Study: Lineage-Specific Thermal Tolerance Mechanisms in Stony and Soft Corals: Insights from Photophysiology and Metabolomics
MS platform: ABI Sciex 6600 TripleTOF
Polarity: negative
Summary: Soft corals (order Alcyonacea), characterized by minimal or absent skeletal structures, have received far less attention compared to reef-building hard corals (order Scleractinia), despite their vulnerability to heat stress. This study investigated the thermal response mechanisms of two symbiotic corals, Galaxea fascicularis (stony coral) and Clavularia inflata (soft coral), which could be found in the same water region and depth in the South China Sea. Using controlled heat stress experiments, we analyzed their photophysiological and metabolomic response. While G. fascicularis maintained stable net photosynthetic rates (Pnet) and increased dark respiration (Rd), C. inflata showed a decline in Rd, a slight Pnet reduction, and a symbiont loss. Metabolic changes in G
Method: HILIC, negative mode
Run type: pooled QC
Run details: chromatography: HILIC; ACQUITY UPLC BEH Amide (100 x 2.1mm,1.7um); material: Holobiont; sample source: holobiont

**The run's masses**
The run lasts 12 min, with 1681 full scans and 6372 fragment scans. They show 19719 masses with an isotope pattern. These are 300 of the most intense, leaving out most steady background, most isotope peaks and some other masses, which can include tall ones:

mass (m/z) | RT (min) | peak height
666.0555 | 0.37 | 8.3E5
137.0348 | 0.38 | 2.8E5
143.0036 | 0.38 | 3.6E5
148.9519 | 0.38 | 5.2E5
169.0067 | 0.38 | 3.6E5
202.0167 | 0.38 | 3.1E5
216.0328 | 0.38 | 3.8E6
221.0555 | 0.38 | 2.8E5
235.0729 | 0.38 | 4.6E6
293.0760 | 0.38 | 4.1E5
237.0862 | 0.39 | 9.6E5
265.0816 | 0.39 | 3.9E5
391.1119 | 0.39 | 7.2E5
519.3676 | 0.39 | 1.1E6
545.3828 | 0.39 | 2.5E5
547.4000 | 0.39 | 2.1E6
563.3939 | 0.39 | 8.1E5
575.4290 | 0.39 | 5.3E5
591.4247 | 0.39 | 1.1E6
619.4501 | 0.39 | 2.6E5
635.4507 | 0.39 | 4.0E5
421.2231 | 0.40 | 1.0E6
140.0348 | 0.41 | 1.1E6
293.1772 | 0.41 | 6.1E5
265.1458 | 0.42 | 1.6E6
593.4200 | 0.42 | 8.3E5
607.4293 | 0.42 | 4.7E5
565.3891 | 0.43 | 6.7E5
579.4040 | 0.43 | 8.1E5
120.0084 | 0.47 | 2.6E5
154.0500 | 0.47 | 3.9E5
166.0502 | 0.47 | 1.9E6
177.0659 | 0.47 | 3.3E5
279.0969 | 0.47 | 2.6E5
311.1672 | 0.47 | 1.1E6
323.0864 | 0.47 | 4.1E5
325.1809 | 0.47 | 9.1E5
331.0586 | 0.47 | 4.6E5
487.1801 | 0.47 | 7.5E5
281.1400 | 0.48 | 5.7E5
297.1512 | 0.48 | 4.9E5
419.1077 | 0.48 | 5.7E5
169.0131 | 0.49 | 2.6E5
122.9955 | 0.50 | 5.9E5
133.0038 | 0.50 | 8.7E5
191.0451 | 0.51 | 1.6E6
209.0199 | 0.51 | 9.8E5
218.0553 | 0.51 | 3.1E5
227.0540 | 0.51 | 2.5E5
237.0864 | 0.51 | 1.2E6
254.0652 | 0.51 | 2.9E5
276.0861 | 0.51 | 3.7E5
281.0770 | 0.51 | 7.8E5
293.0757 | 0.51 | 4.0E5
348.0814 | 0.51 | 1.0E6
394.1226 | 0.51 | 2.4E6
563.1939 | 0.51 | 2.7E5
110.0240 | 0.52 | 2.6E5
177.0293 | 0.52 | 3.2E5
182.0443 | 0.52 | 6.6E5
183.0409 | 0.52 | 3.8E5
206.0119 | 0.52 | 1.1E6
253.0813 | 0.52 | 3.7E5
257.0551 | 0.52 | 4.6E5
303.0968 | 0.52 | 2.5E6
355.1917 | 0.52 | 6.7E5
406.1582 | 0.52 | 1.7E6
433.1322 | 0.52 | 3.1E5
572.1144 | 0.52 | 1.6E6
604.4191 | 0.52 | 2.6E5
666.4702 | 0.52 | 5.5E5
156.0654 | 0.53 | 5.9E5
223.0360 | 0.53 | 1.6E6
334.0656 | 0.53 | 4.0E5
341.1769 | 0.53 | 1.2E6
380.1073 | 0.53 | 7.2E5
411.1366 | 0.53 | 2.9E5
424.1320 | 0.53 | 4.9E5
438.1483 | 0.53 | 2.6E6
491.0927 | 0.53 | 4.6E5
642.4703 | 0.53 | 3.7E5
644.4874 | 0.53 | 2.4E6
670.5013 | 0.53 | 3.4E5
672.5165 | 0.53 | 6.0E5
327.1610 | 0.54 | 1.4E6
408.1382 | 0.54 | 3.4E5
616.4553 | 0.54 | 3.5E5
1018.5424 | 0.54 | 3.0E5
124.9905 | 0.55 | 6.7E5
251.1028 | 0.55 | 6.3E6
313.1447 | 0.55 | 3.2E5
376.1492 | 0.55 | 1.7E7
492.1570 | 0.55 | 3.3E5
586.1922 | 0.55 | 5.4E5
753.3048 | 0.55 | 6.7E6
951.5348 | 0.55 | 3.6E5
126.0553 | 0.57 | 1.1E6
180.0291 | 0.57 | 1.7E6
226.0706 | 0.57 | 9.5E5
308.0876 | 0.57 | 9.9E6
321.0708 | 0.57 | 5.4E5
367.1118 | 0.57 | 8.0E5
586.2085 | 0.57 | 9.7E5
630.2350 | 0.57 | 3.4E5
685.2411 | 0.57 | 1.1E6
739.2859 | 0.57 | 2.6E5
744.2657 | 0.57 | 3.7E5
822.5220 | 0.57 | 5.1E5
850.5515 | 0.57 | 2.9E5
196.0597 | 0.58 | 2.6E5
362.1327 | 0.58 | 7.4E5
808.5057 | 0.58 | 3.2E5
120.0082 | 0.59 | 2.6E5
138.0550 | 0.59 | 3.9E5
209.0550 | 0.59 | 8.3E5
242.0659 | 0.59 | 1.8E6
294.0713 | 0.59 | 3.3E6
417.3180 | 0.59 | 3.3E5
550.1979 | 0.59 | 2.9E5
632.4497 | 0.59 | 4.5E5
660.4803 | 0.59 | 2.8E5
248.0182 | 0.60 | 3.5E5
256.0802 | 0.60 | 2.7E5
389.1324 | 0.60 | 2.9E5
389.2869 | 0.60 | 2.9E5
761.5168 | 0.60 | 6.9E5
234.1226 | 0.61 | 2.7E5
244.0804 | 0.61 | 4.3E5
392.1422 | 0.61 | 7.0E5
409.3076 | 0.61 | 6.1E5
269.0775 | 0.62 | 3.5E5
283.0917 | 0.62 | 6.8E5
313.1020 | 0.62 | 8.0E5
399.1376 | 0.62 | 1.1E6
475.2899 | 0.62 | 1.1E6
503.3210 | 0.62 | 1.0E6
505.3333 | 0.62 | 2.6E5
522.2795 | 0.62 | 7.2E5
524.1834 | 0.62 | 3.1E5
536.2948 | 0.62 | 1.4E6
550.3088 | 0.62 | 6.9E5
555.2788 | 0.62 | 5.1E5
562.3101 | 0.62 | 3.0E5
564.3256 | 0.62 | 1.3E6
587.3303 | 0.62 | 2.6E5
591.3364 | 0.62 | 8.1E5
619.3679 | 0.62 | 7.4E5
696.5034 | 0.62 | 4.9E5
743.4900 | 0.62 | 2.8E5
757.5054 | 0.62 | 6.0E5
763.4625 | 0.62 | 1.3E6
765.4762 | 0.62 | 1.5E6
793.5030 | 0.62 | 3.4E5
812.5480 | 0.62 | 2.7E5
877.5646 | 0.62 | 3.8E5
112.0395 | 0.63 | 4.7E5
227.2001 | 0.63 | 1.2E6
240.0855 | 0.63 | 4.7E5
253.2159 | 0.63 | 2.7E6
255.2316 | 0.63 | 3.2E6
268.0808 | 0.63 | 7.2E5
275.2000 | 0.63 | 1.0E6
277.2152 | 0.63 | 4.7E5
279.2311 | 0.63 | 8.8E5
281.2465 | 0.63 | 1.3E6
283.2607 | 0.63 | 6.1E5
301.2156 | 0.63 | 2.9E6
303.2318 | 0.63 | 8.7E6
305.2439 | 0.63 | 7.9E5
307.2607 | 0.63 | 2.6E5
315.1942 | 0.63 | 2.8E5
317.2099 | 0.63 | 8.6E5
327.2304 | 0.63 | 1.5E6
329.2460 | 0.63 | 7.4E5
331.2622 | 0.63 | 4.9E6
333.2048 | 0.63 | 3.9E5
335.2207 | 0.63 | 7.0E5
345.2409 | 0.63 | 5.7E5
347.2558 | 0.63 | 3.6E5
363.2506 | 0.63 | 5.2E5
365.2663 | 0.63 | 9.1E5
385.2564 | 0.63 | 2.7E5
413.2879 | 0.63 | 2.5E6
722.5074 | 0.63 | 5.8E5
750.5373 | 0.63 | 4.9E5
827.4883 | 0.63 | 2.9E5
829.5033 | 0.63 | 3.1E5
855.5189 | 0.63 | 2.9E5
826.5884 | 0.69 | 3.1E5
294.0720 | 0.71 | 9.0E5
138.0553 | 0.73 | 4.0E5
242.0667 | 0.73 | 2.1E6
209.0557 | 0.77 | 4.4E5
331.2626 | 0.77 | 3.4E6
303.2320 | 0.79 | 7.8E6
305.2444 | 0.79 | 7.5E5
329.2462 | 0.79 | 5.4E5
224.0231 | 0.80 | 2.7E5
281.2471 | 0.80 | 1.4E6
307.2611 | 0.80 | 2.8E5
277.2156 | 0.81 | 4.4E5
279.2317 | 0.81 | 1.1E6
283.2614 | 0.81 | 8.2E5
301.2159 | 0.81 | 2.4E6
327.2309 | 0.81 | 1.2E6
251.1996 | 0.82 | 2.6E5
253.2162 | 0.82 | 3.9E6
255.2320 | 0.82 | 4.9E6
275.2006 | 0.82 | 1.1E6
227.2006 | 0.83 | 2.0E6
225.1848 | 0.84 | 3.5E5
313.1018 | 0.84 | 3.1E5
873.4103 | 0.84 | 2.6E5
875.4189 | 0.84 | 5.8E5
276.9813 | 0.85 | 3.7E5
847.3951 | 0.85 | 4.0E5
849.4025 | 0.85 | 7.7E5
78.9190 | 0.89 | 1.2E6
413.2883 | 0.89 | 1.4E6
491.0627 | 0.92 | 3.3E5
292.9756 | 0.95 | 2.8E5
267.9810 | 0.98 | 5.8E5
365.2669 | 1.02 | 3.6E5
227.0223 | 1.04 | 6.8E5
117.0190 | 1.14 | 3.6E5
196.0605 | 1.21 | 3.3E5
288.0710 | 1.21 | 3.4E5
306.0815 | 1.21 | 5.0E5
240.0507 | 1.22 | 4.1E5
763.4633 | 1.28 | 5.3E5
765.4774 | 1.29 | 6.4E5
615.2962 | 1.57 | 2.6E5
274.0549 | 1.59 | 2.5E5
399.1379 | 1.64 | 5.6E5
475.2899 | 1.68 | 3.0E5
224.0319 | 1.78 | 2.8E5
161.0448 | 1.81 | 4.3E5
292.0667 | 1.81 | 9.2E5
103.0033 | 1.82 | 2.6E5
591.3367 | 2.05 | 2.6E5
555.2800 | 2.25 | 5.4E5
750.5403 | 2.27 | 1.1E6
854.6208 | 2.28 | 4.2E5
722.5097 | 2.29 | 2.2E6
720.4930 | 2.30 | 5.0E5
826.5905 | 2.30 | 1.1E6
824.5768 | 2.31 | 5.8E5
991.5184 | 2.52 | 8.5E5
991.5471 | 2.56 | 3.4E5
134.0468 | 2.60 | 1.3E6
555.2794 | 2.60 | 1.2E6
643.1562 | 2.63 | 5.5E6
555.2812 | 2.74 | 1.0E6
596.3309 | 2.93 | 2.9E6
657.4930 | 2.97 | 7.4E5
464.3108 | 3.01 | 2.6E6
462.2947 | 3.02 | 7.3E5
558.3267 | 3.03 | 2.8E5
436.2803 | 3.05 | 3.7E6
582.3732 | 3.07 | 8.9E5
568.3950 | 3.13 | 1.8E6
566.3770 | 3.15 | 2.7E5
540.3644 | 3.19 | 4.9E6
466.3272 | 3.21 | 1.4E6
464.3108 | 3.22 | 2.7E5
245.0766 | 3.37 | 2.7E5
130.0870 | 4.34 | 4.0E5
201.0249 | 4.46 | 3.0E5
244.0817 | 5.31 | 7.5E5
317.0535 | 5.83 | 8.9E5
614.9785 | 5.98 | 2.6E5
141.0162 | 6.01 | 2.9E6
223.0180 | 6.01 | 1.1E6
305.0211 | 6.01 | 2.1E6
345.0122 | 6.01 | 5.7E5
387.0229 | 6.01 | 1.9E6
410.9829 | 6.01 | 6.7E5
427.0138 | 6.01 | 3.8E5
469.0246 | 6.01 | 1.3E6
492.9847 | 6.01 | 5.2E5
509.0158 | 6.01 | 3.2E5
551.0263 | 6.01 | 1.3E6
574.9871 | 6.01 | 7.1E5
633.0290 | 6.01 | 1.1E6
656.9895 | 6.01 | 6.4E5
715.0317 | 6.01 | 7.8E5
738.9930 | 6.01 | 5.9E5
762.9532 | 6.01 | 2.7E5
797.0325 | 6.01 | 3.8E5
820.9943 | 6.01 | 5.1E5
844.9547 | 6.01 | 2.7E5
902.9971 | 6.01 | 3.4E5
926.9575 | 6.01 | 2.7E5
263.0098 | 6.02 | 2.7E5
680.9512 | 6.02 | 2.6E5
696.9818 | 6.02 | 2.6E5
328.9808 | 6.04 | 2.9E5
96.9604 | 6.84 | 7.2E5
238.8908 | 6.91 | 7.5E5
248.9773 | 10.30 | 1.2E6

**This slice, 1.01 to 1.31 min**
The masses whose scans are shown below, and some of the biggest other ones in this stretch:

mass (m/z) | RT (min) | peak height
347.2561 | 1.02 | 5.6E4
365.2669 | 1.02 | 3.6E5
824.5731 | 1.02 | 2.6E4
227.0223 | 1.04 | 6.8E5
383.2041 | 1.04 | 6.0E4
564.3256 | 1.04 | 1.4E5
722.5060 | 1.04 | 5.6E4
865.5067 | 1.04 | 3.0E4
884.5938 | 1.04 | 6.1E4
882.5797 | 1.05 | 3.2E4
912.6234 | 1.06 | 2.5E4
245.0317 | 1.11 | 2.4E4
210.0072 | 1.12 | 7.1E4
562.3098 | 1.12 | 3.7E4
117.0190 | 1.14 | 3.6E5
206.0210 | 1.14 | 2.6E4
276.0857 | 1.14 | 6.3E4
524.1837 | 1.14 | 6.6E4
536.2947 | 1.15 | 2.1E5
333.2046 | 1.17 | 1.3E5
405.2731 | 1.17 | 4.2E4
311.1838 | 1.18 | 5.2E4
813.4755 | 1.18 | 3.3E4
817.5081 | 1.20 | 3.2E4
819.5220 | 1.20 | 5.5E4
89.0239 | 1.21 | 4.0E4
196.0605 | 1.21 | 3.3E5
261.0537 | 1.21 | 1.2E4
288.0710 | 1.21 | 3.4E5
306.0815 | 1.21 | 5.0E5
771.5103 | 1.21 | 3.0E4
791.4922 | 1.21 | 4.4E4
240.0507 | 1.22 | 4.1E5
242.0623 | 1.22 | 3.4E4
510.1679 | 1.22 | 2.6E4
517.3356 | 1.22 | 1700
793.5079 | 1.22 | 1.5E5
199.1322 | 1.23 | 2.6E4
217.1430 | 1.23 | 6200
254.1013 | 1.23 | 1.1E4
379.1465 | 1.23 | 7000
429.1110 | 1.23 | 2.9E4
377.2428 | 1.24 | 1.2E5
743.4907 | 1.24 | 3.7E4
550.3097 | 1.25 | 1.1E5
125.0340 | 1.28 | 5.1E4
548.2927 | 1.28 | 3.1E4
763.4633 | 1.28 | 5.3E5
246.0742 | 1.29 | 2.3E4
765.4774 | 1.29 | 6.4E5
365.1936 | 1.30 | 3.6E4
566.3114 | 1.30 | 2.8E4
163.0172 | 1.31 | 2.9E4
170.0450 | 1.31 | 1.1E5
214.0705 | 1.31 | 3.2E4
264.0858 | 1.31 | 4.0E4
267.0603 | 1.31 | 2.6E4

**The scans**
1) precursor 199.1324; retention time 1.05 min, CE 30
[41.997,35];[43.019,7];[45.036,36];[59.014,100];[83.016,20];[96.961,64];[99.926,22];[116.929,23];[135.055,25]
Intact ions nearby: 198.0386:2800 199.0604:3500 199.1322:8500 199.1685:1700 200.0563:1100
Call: Tentative composition C11H19O3-. This scan alone may not settle the call. Much of the strong signal is not assigned to this ion.

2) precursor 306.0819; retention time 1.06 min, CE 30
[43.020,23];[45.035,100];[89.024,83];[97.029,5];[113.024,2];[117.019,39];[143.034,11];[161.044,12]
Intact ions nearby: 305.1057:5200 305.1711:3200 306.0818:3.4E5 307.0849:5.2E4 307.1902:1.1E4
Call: Fragments: 117.019 C4H5O4-, 89.024 C3H5O3-, 45.035 C2H5O-, 43.020 C2H3O-. Tentative composition C11H16NO9-. Estimated probability 0.50.

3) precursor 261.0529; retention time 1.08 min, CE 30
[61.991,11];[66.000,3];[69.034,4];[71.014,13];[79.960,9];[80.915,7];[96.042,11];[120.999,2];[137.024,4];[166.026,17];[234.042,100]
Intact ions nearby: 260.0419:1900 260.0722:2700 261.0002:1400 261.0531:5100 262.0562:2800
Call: Losses from the precursor: HCN to 234.042. Small ions: 71.014 C3H3O2-. No formula scored well. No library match.

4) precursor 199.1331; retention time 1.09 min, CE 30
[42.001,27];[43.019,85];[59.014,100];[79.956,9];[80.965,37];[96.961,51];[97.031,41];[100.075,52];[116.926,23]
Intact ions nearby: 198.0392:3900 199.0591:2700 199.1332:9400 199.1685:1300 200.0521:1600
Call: Fragments: 59.014 C2H3O2-, 43.019 C2H3O-. Tentative composition C11H19O3-. Estimated probability 0.80.

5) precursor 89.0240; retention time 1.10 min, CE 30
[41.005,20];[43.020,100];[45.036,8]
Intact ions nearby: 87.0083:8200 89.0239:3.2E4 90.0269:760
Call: Comes out with scan 2, which has this ion among its fragments, so it may be a piece formed before the scan. Going by this scan only: Fragment formulas: 45.036 C2H5O-, 43.020 C2H3O-, 41.005 C2HO-. The ion is C3H5O3-. Estimated probability 1.00.

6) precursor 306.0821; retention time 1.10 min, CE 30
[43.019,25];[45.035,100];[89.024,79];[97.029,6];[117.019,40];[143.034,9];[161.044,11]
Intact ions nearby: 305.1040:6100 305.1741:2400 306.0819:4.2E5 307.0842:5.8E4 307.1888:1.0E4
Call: Assigned ions: 117.019 C4H5O4-, 89.024 C3H5O3-, 45.035 C2H5O-, 43.019 C2H3O-. Tentative composition C11H16NO9-. Estimated probability 0.50.

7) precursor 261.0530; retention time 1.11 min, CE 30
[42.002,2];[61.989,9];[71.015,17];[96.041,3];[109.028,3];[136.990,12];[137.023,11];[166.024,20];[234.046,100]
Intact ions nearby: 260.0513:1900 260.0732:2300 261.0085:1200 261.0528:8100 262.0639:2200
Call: Small ions: 71.015 C3H3O2-. Ranked ion formulas (unconfirmed): C9H13N2O5S-, score 0.22. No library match.

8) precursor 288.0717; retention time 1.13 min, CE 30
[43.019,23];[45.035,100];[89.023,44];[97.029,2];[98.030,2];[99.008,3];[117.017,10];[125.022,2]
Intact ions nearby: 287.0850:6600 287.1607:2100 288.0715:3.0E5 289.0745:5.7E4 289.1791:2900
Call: Peaks explained: 89.023 C3H5O3-, 45.035 C2H5O-. Tentative composition C11H14NO8-. Estimated probability 0.61.

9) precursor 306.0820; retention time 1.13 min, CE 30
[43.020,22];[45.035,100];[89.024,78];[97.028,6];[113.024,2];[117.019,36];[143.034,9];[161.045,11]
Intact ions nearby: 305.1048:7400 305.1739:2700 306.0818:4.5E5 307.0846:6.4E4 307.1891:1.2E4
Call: Assigned product ions: 161.045 C6H9O5-, 143.034 C6H7O4-, 117.019 C4H5O4-, 89.024 C3H5O3-, 45.035 C2H5O-, 43.020 C2H3O-. Tentative composition C11H16NO9-. Estimated probability 0.50.

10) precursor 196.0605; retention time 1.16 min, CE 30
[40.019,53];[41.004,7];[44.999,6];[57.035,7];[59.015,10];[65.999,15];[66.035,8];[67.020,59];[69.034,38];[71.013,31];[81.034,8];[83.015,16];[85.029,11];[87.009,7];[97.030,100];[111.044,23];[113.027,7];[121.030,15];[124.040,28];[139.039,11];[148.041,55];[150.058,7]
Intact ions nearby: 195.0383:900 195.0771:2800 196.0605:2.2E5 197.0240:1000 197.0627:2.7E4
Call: Peaks explained: 148.041 C8H6NO2-, 97.030 C5H5O2-, 67.020 C4H3O-, 40.019 C2H2N-. The ion is C9H10NO4-. Estimated probability 0.94.

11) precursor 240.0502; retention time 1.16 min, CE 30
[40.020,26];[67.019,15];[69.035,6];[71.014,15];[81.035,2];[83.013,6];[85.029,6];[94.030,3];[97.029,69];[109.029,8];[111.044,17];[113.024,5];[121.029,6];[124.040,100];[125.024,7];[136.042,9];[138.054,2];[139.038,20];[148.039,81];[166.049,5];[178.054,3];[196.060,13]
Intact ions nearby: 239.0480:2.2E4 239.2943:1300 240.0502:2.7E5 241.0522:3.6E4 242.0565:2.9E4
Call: Fragments: 148.039 C8H6NO2-, 124.040 C6H6NO2-, 97.029 C5H5O2-. The ion is C10H10NO6-. Estimated probability 0.93.

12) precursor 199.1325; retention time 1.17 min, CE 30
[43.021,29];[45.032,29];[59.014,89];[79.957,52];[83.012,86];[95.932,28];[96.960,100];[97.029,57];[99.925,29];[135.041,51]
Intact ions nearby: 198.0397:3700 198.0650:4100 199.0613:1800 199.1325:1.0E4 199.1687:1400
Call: Tentative composition C11H19O3-. This scan alone may not settle the call. Much of the strong signal is not assigned to this ion.

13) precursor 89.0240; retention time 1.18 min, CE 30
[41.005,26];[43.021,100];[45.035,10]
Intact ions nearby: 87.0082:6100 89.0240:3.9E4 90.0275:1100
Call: Comes out with scan 2, whose fragments include this mass, so it may be a piece broken off in the ion source. Going by this scan only: Losses from the precursor: CO2 to 45.035. The ion is C3H5O3-. Estimated probability 1.00.

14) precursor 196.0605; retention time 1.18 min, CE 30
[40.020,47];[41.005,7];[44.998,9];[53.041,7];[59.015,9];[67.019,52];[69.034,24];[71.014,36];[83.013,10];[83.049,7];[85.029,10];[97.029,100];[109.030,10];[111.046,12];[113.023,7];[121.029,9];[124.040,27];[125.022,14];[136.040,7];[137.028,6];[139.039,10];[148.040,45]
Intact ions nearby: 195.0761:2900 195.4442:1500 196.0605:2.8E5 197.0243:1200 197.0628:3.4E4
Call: Elutes with scan 11, which has this ion among its fragments, so it may be a piece broken off in the ion source. Without that clue: Peaks explained: 97.029 C5H5O2-, 67.019 C4H3O-. The ion is C9H10NO4-. Estimated probability 0.94.

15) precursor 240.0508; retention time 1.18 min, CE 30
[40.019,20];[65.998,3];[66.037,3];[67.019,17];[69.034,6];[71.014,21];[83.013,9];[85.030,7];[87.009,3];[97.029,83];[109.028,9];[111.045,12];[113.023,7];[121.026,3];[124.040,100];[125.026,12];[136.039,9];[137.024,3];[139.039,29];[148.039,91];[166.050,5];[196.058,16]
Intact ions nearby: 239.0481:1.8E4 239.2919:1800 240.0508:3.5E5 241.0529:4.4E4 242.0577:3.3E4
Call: Fragments: 148.039 C8H6NO2-, 139.039 C7H7O3-, 124.040 C6H6NO2-, 97.029 C5H5O2-, 71.014 C3H3O2-, 40.019 C2H2N-. The ion is C10H10NO6-. Estimated probability 0.93.

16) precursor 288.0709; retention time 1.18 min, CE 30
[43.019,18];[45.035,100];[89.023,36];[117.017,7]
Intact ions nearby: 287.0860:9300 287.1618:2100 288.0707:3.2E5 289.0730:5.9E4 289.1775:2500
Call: Assigned product ions: 89.023 C3H5O3-, 45.035 C2H5O-. Tentative composition C11H14NO8-. Estimated probability 0.61.

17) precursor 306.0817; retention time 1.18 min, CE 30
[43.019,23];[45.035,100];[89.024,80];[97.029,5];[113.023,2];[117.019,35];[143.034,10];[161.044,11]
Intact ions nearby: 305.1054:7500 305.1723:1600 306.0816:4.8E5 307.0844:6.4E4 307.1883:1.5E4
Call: Fragment formulas: 117.019 C4H5O4-, 89.024 C3H5O3-, 45.035 C2H5O-. Tentative composition C11H16NO9-. Estimated probability 0.50.

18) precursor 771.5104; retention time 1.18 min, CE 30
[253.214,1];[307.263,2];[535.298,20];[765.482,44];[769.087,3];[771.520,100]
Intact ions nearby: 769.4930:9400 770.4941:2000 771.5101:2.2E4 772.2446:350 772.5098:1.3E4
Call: Tentative composition C42H76O10P-. This scan alone may not settle the call.

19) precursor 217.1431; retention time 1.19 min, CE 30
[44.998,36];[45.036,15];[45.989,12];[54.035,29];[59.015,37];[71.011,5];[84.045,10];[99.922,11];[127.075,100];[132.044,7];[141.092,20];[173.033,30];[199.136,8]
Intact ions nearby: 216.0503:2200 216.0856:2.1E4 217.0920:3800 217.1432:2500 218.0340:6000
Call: Peaks explained: 127.075 C7H11O2-, 59.015 C2H3O2-. Tentative composition C11H21O4-. Estimated probability 0.64. The spectrum may be mixed.

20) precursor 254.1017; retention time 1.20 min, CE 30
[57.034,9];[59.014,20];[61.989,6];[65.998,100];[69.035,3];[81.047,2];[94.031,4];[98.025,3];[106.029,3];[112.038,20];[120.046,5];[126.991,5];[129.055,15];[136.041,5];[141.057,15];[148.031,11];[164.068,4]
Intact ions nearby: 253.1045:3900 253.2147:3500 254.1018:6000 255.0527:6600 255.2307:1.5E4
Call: Assigned product ions: 129.055 C6H9O3-, 112.038 C5H6NO2-, 65.998 C3NO-, 59.014 C2H3O2-. C12H16NO5-; most likely C12H17NO5 as [M-H]-. No structure assigned. Estimated probability 0.74.

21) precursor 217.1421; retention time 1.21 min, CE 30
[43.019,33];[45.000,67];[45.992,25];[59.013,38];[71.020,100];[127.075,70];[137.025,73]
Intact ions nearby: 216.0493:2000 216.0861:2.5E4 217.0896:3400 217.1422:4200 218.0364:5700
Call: Tentative composition C11H21O4-. This scan alone may not settle the call. Much of the strong signal is not assigned to this ion. The spectrum may be mixed.

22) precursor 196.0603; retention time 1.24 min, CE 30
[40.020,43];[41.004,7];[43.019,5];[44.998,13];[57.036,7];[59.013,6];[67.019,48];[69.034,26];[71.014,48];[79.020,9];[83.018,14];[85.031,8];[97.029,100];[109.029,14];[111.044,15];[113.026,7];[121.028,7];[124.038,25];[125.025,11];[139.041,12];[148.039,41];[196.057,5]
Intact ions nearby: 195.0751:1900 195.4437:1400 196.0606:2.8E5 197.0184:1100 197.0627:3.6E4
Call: Appears at about the same time as scan 11, whose fragments include this mass, so it may be a piece broken off in the ion source. Without that clue: The ion is C9H10NO4-. Estimated probability 0.94.

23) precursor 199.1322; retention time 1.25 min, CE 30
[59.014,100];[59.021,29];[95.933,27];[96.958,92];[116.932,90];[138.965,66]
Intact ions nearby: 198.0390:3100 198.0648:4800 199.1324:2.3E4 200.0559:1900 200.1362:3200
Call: Tentative composition C11H19O3-. This scan alone may not settle the call. Much of the strong signal is not assigned to this ion.

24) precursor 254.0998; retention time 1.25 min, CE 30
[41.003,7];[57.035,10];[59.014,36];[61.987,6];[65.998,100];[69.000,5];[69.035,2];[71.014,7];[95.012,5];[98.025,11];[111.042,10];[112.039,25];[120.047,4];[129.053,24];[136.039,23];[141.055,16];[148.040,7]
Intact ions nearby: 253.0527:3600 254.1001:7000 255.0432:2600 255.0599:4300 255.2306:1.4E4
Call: Fragment formulas: 65.998 C3NO-, 59.014 C2H3O2-. C12H16NO5-; most likely C12H17NO5 as [M-H]-. No structure assigned. Estimated probability 0.75.

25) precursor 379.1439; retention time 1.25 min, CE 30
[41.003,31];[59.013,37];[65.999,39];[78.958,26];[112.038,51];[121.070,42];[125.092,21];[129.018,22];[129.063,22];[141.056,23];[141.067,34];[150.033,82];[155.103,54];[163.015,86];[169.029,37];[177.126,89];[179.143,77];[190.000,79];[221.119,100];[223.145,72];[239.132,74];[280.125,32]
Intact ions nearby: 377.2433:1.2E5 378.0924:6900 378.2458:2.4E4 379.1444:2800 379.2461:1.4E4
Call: Small ions: 59.013 C2H3O2-, 41.003 C2HO-. No formula scored well. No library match. The spectrum may be mixed.

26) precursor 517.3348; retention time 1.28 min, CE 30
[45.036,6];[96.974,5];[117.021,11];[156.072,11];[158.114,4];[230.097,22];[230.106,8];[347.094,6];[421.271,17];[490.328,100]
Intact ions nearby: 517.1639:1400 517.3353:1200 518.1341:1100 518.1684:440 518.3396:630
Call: Losses from the precursor: HCN to 490.328. Small ions: 45.036 C2H5O-. No formula scored well. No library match. The spectrum may be mixed.

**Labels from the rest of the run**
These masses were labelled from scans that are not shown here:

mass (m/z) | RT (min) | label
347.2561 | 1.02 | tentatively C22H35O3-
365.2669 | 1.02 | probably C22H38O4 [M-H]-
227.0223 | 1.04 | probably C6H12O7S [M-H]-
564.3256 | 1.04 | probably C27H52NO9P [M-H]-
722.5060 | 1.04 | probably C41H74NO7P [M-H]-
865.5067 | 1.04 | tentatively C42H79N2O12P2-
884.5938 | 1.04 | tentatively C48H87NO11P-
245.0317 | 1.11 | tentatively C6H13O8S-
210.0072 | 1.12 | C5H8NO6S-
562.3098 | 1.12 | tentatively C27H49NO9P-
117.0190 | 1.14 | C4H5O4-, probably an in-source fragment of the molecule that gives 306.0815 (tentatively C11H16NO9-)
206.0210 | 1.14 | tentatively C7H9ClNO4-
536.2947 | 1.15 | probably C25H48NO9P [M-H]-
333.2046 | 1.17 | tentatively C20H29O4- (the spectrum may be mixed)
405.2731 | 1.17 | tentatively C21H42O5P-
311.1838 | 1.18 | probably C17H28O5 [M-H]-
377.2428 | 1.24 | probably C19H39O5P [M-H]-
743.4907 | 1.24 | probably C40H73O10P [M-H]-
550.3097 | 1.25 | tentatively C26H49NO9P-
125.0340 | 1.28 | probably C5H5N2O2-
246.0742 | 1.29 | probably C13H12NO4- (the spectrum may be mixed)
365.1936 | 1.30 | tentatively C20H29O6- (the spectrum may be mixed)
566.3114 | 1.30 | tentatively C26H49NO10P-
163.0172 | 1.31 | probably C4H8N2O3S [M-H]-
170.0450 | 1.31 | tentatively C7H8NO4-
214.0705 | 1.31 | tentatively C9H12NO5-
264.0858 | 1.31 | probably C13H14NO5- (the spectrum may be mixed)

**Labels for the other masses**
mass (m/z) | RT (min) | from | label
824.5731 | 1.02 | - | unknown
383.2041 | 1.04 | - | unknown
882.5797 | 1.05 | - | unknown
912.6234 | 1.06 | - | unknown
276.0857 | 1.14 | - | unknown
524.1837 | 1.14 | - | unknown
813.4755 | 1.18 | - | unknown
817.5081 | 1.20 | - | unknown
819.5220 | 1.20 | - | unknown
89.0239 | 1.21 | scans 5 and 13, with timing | C3H5O3-, probably an in-source fragment of the molecule that gives 306.0815 (tentatively C11H16NO9-)
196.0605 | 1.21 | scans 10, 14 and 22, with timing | C9H10NO4-, probably an in-source fragment of the molecule that gives 240.0507 (C10H10NO6-)
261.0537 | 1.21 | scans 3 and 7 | unknown
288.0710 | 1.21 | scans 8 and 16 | tentatively C11H14NO8-
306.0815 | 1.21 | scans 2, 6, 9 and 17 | tentatively C11H16NO9-
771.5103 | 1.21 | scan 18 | tentatively C42H76O10P-
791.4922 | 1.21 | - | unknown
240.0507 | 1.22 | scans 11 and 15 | C10H10NO6-
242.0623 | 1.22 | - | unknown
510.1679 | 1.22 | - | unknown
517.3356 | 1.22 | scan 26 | unknown
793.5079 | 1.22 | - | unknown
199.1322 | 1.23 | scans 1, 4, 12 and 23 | tentatively C11H19O3- (the spectrum may be mixed)
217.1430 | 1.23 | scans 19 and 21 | tentatively C11H21O4- (the spectrum may be mixed)
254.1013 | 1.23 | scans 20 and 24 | probably C12H17NO5 [M-H]-
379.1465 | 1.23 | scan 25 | unknown
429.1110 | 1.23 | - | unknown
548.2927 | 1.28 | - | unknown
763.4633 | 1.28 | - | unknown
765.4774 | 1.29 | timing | probably [M+Na-2H]- of the molecule that gives 743.4907 (C40H73O10P)
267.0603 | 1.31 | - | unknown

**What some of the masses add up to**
- At 1.24 min, 2 masses probably come from one molecule, C40H73O10P: 743.4907 [M-H]- and 765.4774 [M+Na-2H]-.